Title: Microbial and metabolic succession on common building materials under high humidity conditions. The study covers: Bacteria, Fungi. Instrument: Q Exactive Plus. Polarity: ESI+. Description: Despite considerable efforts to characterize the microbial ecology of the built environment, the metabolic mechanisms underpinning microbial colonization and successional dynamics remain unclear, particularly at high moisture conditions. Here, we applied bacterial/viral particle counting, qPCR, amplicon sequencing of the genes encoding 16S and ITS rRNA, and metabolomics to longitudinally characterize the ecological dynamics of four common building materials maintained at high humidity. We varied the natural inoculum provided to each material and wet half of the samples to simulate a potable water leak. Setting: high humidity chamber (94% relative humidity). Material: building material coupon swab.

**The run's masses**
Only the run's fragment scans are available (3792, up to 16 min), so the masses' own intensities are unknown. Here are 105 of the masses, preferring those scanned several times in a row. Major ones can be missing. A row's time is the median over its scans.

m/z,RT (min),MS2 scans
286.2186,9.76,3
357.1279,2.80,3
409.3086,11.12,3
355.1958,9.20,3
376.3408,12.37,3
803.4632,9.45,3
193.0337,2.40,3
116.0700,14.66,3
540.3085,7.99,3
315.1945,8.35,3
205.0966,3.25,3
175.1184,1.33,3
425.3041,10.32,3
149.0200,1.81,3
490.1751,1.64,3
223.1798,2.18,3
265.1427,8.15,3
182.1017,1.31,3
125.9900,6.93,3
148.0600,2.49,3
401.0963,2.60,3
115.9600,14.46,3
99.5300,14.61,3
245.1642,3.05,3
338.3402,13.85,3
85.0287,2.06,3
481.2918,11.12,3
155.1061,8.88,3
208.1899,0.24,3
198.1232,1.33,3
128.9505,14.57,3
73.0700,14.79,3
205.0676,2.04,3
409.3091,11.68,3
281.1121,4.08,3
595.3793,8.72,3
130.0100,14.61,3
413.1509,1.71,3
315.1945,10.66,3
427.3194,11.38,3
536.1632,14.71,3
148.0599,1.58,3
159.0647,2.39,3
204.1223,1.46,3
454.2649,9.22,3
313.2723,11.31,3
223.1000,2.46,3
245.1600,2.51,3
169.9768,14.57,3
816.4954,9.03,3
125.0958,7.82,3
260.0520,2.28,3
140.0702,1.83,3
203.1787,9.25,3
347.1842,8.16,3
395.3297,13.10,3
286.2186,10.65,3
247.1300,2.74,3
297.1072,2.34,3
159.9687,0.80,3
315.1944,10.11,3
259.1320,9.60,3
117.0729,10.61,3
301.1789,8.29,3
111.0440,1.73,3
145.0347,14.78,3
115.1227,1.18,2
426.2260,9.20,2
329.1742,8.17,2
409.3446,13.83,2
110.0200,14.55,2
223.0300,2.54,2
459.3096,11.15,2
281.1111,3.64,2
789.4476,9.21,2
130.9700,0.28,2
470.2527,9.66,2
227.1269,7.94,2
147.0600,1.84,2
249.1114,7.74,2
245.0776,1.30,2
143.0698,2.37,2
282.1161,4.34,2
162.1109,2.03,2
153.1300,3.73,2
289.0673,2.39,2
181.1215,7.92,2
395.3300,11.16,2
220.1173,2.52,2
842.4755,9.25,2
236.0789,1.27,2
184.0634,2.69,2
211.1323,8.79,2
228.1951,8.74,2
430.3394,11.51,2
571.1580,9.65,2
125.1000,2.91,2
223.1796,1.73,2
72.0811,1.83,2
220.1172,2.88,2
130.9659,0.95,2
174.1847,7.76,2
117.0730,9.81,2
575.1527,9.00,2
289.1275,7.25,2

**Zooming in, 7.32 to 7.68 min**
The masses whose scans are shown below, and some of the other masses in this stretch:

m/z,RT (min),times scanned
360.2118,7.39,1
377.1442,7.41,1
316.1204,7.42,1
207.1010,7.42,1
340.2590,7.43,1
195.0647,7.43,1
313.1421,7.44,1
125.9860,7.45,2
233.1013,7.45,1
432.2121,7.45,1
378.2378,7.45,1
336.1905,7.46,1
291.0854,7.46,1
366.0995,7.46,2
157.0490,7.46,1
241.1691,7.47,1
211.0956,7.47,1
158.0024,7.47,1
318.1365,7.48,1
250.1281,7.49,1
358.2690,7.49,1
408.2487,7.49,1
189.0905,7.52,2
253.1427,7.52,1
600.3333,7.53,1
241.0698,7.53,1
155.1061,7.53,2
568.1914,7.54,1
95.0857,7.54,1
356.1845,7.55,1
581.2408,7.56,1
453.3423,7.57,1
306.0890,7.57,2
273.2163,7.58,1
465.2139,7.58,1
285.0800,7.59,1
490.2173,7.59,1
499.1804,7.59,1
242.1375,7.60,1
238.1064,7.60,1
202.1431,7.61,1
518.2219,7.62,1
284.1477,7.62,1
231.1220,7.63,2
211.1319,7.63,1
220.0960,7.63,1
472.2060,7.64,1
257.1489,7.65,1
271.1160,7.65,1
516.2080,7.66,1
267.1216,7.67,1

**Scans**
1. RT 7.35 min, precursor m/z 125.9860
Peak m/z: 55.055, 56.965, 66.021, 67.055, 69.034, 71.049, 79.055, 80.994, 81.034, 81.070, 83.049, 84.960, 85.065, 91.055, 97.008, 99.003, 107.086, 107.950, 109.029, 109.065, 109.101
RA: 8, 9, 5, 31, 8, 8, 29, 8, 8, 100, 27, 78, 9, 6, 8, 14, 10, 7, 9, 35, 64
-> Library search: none. No confident formula.

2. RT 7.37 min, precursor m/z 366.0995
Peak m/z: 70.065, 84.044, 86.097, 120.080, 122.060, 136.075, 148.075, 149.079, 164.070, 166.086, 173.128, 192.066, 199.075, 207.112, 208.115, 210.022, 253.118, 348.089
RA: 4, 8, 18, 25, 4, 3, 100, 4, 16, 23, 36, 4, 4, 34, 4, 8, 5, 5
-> Best ion formula, uncertain: C17H20NO6S+.
Peak formulas, by exact mass:
  348.089 C17H18NO5S+ (H2O lost)
  210.022 C9H8NO3S+ (C8H12O3 lost)
  166.086 C9H12NO2+
  164.070 C9H10NO2+
  148.075 C9H10NO+
  120.080 C8H10N+
  86.097 C5H12N+
  84.044 C4H6NO+

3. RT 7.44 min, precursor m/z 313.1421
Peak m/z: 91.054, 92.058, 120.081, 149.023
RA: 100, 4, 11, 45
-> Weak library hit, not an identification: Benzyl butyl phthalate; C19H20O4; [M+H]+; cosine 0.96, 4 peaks. No confident formula. By mass alone: 120.081 C8H10N+, 91.054 C7H7+. Often a marker: 91.054 (benzyl or tropylium); isomers are possible.

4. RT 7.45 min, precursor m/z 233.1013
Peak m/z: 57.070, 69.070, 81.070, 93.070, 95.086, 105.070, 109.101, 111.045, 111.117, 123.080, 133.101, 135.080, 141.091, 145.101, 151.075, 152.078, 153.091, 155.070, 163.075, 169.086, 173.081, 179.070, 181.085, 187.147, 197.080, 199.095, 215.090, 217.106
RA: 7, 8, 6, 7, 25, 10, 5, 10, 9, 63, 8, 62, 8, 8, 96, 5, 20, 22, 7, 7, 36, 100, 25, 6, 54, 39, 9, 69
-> Likely formula C10H16O6 ([M+H]+, ion C10H17O6+).
Peak formulas, by exact mass:
  197.080 C10H13O4+ (2 H2O lost)
  179.070 C10H11O3+ (3 H2O lost)
  173.081 C8H13O4+ (C2H4O2 lost)
  169.086 C9H13O3+ (CH2O2 + H2O lost)
  155.070 C8H11O3+ (C2H6O3 lost)
  153.091 C9H13O2+ (CH4O4 lost)
  151.075 C9H11O2+
  141.091 C8H13O2+ (C2H4O4 lost)
  135.080 C9H11O+
  123.080 C8H11O+ (C2H6O5 lost)
  111.117 C8H15+ (C2H2O6 lost)
  111.045 C6H7O2+ (C4H10O4 lost)
  109.101 C8H13+ (C2H4O6 lost)
  105.070 C8H9+
  95.086 C7H11+ (C3H6O6 lost)
  93.070 C7H9+ (C3H8O6 lost)
  81.070 C6H9+ (C4H8O6 lost)
  69.070 C5H9+ (C5H8O6 lost)
  57.070 C4H9+ (C6H8O6 lost)

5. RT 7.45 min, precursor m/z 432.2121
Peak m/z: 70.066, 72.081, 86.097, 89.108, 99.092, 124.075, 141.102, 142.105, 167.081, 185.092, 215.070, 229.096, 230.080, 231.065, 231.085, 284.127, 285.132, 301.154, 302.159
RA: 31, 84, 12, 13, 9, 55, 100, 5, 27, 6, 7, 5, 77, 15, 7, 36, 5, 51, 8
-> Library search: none. Tentative formulas, best first: C22H30N3O6+ 0.18. By mass alone: 124.075 C7H10NO+, 99.092 C5H11N2+, 89.108 C4H13N2+, 86.097 C5H12N+, 72.081 C4H10N+, 70.066 C4H8N+. Often a marker: 70.066 (proline immonium); isomers are possible.

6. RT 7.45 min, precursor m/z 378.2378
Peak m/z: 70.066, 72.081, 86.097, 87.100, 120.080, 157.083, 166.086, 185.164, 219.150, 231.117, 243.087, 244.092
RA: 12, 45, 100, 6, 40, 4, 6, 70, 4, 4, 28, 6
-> [M+H]+ of C20H31N3O4; a weak lead is Val-Ile-Phe, CCC(C)C(NC(=O)C(N)C(C)C)C(=O)NC(Cc1ccccc1)C(=O)O or something close to it.
Peak formulas, by exact mass:
  185.164 C10H21N2O+ (C10H11NO3 lost)
  166.086 C9H12NO2+
  120.080 C8H10N+
  86.097 C5H12N+
  72.081 C4H10N+
  70.066 C4H8N+

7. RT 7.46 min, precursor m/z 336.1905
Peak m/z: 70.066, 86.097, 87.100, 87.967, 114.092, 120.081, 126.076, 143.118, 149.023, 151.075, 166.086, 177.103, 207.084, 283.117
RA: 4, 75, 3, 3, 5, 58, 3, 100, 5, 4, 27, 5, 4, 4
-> [M+H]+ of C17H25N3O4; a weak lead is Gly-Leu-Phe, CC(C)CC(NC(=O)CN)C(=O)NC(Cc1ccccc1)C(=O)O or something close to it.
Peak formulas, by exact mass:
  177.103 C10H13N2O+ (C7H13NO3 lost)
  166.086 C9H12NO2+ (C8H14N2O2 lost)
  149.023 C8H5O3+ (C9H21N3O lost)
  143.118 C7H15N2O+ (C10H11NO3 lost)
  120.081 C8H10N+
  114.092 C6H12NO+
  86.097 C5H12N+
Candidates for C17H25N3O4 [M+H]+, with the chance of each:
  Gly-Leu-Phe, CC(C)CC(NC(=O)CN)C(=O)NC(Cc1ccccc1)C(=O)O 0.29
  Gly-Phe-Leu, CC(C)CC(NC(=O)C(Cc1ccccc1)NC(=O)CN)C(=O)O 0.05
  Gly-Phe-Ile, CCC(C)C(NC(=O)C(Cc1ccccc1)NC(=O)CN)C(=O)O 0.05
  Gly-Ile-Phe, CCC(C)C(NC(=O)CN)C(=O)NC(Cc1ccccc1)C(=O)O 0.05
  none of these 0.56

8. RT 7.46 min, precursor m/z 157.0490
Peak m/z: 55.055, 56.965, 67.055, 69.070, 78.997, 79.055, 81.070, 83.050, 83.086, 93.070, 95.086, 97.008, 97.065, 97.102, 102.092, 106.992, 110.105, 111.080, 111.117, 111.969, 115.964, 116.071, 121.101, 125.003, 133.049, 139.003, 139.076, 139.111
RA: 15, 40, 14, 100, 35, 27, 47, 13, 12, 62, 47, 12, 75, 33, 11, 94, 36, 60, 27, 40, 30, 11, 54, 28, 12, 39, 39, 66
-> The ion is C7H9O4+. This scan alone may not settle the call. Some main peaks are unassigned, so the spectrum may be mixed.

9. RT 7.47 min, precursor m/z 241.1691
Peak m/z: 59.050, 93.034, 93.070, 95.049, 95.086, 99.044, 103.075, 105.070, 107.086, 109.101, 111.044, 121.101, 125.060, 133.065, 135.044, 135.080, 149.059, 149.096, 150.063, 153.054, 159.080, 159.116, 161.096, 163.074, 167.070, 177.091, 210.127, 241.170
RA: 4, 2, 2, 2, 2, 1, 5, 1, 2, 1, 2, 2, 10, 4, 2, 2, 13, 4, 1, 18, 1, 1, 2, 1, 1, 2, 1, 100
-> The ion is C16H21N2+. This scan alone may not settle the call.

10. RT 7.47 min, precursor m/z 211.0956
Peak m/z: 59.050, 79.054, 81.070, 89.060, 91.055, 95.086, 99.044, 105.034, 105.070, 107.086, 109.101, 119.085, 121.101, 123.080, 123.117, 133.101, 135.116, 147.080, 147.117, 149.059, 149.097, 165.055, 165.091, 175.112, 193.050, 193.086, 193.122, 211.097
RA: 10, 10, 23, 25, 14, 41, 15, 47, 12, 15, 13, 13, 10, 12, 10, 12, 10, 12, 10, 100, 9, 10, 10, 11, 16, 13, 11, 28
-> Likely formula C11H14O4 ([M+H]+, ion C11H15O4+).
Peak formulas, by exact mass:
  211.097 C11H15O4+ precursor
  193.086 C11H13O3+ (H2O lost)
  165.091 C10H13O2+ (CH2O2 lost)
  165.055 C9H9O3+ (C2H6O lost)
  149.059 C9H9O2+ (C2H6O2 lost)
  147.080 C10H11O+ (CH2O2 + H2O lost)
  133.101 C10H13+ (CH2O4 lost)
  123.117 C9H15+ (C2O4 lost)
  123.080 C8H11O+ (C3H4O3 lost)
  121.101 C9H13+ (C2H2O4 lost)
  119.085 C9H11+ (C2H4O4 lost)
  109.101 C8H13+ (C3H2O4 lost)
  107.086 C8H11+ (C3H4O4 lost)
  105.070 C8H9+ (C3H6O4 lost)
  105.034 C7H5O+ (C4H10O3 lost)
  99.044 C5H7O2+ (C6H8O2 lost)
  95.086 C7H11+ (C4H4O4 lost)
  91.055 C7H7+ (C4H8O4 lost)
  89.060 C4H9O2+ (C7H6O2 lost)
  81.070 C6H9+ (C5H6O4 lost)
  79.054 C6H7+ (C5H8O4 lost)
  59.050 C3H7O+ (C8H8O3 lost)

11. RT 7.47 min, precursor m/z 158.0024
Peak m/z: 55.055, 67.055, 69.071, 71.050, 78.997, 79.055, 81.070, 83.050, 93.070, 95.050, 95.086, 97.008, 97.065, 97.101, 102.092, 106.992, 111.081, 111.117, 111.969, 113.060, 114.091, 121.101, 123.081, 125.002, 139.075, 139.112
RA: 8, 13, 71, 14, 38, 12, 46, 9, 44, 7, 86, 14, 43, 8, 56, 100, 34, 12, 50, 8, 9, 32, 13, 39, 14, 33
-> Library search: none. No confident formula.

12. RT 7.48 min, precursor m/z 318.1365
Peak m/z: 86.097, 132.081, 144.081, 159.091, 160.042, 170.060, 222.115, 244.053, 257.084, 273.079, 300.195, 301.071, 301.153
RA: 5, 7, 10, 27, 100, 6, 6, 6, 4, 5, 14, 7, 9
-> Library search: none. No confident formula. By mass alone: 159.091 C10H11N2+, 144.081 C10H10N+, 132.081 C9H10N+. Often a marker: 159.091 (tryptophan immonium); isomers are possible.

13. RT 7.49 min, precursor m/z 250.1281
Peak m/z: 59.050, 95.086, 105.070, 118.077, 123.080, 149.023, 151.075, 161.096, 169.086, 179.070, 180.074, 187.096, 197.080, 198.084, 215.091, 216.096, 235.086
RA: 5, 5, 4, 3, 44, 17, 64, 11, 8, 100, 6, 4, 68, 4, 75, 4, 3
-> Likely formula C10H16O6 ([M+NH4]+, ion C10H20NO6+).
Peak formulas, by exact mass:
  215.091 C10H15O5+ (H2O + NH3 lost)
  197.080 C10H13O4+ (2 H2O + NH3 lost)
  179.070 C10H11O3+
  169.086 C9H13O3+
  151.075 C9H11O2+
  123.080 C8H11O+
  95.086 C7H11+ (C3H9NO6 lost)
  59.050 C3H7O+ (C7H13NO5 lost)

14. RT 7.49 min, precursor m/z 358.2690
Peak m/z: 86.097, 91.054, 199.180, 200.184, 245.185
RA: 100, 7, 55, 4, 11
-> Likely formula C18H35N3O4 ([M+H]+, ion C18H36N3O4+).
Peak formulas, by exact mass:
  245.185 C12H25N2O3+ (C6H11NO lost)
  199.180 C11H23N2O+ (C7H13NO3 lost)
  91.054 C7H7+
  86.097 C5H12N+
Candidates for C18H35N3O4 [M+H]+, with the chance of each:
  Leu-leu-leu, CC(C)CC(N)C(=O)NC(CC(C)C)C(=O)NC(CC(C)C)C(=O)O 0.15
  Ile-Ile-Ile, CCC(C)C(N)C(=O)NC(C(=O)NC(C(=O)O)C(C)CC)C(C)CC 0.04
  none of these 0.81

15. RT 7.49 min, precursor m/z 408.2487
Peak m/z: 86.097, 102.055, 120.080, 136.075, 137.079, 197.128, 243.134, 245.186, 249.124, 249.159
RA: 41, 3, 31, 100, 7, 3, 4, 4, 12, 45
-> [M+H]+ of C21H33N3O5; a weak lead is Tyr-Leu-Ile, CCC(C)C(NC(=O)C(CC(C)C)NC(=O)C(N)Cc1ccc(O)cc1)C(=O)O or something close to it.
Peak formulas, by exact mass:
  249.159 C14H21N2O2+ (C7H13NO3 lost)
  249.124 C13H17N2O3+ (C8H17NO2 lost)
  245.186 C12H25N2O3+ (C9H9NO2 lost)
  136.075 C8H10NO+
  120.080 C8H10N+
  86.097 C5H12N+

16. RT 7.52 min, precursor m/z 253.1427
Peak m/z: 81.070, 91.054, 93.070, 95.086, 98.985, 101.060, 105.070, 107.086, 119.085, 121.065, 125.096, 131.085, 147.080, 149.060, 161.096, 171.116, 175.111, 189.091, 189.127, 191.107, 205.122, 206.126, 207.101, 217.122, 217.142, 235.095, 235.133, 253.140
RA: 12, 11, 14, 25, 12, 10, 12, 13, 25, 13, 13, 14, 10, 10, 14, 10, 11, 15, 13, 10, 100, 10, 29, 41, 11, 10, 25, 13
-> Likely formula C14H20O4 ([M+H]+, ion C14H21O4+).
Peak formulas, by exact mass:
  235.133 C14H19O3+ (H2O lost)
  217.122 C14H17O2+ (2 H2O lost)
  207.101 C12H15O3+ (C2H6O lost)
  205.122 C13H17O2+ (CH4O2 lost)
  191.107 C12H15O2+ (C2H6O2 lost)
  189.127 C13H17O+ (CH2O2 + H2O lost)
  189.091 C12H13O2+
  175.111 C12H15O+ (C2H6O3 lost)
  171.116 C13H15+
  161.096 C11H13O+ (C3H8O3 lost)
  149.060 C9H9O2+ (C5H12O2 lost)
  147.080 C10H11O+ (C4H10O3 lost)
  131.085 C10H11+ (C4H10O4 lost)
  125.096 C8H13O+ (C6H8O3 lost)
  121.065 C8H9O+ (C6H12O3 lost)
  119.085 C9H11+ (C5H10O4 lost)
  107.086 C8H11+ (C6H10O4 lost)
  105.070 C8H9+ (C6H12O4 lost)
  101.060 C5H9O2+ (C9H12O2 lost)
  95.086 C7H11+ (C7H10O4 lost)
  93.070 C7H9+ (C7H12O4 lost)
  91.054 C7H7+ (C7H14O4 lost)
  81.070 C6H9+ (C8H12O4 lost)

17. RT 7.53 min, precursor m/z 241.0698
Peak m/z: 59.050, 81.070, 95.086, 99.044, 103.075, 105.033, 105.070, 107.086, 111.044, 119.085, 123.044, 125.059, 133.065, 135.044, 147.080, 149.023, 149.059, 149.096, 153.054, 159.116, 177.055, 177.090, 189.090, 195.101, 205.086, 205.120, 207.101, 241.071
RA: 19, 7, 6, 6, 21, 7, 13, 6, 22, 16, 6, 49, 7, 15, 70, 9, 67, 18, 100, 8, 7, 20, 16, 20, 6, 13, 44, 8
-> Likely formula C11H12O6 ([M+H]+, ion C11H13O6+).
Peak formulas, by exact mass:
  241.071 C11H13O6+ precursor
  177.055 C10H9O3+ (CH2O2 + H2O lost)
  153.054 C8H9O3+ (C3H4O3 lost)
  149.059 C9H9O2+ (C2H4O4 lost)
  149.023 C8H5O3+ (C3H8O3 lost)
  135.044 C8H7O2+ (C3H6O4 lost)
  133.065 C9H9O+ (C2H4O5 lost)
  125.059 C7H9O2+ (C4H4O4 lost)
  123.044 C7H7O2+ (C4H6O4 lost)
  119.085 C9H11+ (C2H2O6 lost)
  111.044 C6H7O2+ (C5H6O4 lost)
  107.086 C8H11+ (C3H2O6 lost)
  105.070 C8H9+ (C3H4O6 lost)
  105.033 C7H5O+ (C4H8O5 lost)
  99.044 C5H7O2+ (C6H6O4 lost)
  95.086 C7H11+ (C4H2O6 lost)
  81.070 C6H9+ (C5H4O6 lost)
  59.050 C3H7O+ (C8H6O5 lost)

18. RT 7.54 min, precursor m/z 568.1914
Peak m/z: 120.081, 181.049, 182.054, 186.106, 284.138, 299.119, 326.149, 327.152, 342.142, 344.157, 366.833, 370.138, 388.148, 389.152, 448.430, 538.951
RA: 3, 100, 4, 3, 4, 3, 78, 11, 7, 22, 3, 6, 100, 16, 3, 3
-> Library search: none. Tentative formulas, best first: C29H34N3O5S2+ 0.12.

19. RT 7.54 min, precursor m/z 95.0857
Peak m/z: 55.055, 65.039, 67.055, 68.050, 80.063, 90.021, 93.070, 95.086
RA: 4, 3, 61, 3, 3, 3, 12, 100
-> The ion is C7H11+.
Peak formulas, by exact mass:
  95.086 C7H11+ precursor
  67.055 C5H7+ (C2H4 lost)
  65.039 C5H5+ (C2H6 lost)
  55.055 C4H7+ (C3H4 lost)
Candidates for C7H12O [M+H-H2O]+, with the chance of each:
  2E,4Z-Heptadien-1-ol, CCC=CC=CCO 0.13
  none of these 0.87

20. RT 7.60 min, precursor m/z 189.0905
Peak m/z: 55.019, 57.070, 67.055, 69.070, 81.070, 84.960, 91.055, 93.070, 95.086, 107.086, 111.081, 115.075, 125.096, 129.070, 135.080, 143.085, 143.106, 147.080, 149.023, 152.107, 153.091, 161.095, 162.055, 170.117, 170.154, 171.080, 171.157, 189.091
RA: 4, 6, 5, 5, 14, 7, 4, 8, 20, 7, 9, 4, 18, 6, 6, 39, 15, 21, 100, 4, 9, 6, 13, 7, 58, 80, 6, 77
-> The ion is C12H13O2+.

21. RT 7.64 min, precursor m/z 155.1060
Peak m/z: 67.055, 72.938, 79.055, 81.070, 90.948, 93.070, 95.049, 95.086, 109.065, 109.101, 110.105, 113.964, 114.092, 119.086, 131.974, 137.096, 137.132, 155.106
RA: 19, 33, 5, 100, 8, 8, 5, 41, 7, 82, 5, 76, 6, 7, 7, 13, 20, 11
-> Likely formula C9H14O2 ([M+H]+, ion C9H15O2+).
Peak formulas, by exact mass:
  155.106 C9H15O2+ precursor
  137.096 C9H13O+ (H2O lost)
  119.086 C9H11+ (2 H2O lost)
  109.101 C8H13+ (CH2O2 lost)
  109.065 C7H9O+ (C2H6O lost)
  95.086 C7H11+ (C2H4O2 lost)
  95.049 C6H7O+ (C3H8O lost)
  93.070 C7H9+ (C2H6O2 lost)
  81.070 C6H9+ (C3H6O2 lost)
  79.055 C6H7+ (C3H8O2 lost)
  67.055 C5H7+ (C4H8O2 lost)
Candidates for C9H14O2 [M+H]+, with the chance of each:
  3-ethyl-2-ethylidenepentanedial, CC=C(C=O)C(CC)CC=O 0.06
  5,5-dimethyl-3-methylideneoxepan-2-one, C=C1CC(C)(C)CCOC1=O 0.03
  3-methylidene-4-propan-2-yloxan-2-one, C=C1C(=O)OCCC1C(C)C 0.03
  none of these 0.88

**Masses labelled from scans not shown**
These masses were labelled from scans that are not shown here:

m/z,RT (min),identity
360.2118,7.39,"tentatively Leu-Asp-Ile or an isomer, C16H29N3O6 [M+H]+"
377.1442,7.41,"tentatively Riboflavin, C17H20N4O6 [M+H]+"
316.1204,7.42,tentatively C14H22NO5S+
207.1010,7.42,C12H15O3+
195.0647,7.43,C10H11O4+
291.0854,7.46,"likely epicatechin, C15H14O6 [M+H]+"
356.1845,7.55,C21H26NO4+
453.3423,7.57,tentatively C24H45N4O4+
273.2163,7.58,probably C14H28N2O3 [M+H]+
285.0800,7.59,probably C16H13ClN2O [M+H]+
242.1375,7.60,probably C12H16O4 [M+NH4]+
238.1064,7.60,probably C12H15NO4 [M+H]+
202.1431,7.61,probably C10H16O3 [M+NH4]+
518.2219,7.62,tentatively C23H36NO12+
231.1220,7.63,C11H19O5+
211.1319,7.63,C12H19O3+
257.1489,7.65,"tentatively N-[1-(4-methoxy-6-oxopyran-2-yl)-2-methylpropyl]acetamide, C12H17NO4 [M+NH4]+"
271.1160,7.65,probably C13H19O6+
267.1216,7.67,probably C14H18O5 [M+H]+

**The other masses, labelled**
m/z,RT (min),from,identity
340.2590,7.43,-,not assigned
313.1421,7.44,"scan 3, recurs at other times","not assigned (perhaps background, or a peak's tail)"
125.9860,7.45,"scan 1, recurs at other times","not assigned (perhaps background, or a peak's tail)"
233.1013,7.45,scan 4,probably C10H16O6 [M+H]+
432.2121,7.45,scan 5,not assigned
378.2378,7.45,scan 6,"tentatively Val-Ile-Phe or an isomer, C20H31N3O4 [M+H]+"
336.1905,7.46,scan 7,"tentatively Gly-Leu-Phe or an isomer, C17H25N3O4 [M+H]+"
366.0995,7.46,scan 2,tentatively C17H20NO6S+
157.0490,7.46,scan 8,probably C7H9O4+ (the spectrum may be mixed)
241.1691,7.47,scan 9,probably C16H21N2+
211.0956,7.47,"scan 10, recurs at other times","probably C11H14O4 [M+H]+ (perhaps background, or a peak's tail)"
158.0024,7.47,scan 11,not assigned
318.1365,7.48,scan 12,not assigned
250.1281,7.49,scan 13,probably C10H16O6 [M+NH4]+
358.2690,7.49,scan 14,probably C18H35N3O4 [M+H]+
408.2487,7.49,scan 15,"tentatively Tyr-Leu-Ile or an isomer, C21H33N3O5 [M+H]+"
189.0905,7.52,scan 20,probably C12H13O2+
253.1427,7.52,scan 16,probably C14H20O4 [M+H]+
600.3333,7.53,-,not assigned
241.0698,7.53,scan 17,probably C11H12O6 [M+H]+
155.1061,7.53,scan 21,probably C9H14O2 [M+H]+
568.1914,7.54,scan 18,not assigned
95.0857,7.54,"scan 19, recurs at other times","C7H11+ (perhaps background, or a peak's tail)"
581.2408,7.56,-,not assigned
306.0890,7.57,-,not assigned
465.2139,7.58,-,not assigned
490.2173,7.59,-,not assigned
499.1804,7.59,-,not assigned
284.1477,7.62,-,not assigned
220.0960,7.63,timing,probably [M+H-H2O]+ of the molecule that gives 238.1064 (C12H15NO4)
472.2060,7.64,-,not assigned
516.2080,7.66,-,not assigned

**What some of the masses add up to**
- At 7.60 min, 2 masses probably come from one molecule, C12H15NO4: 238.1064 [M+H]+ and 220.0960 [M+H-H2O]+.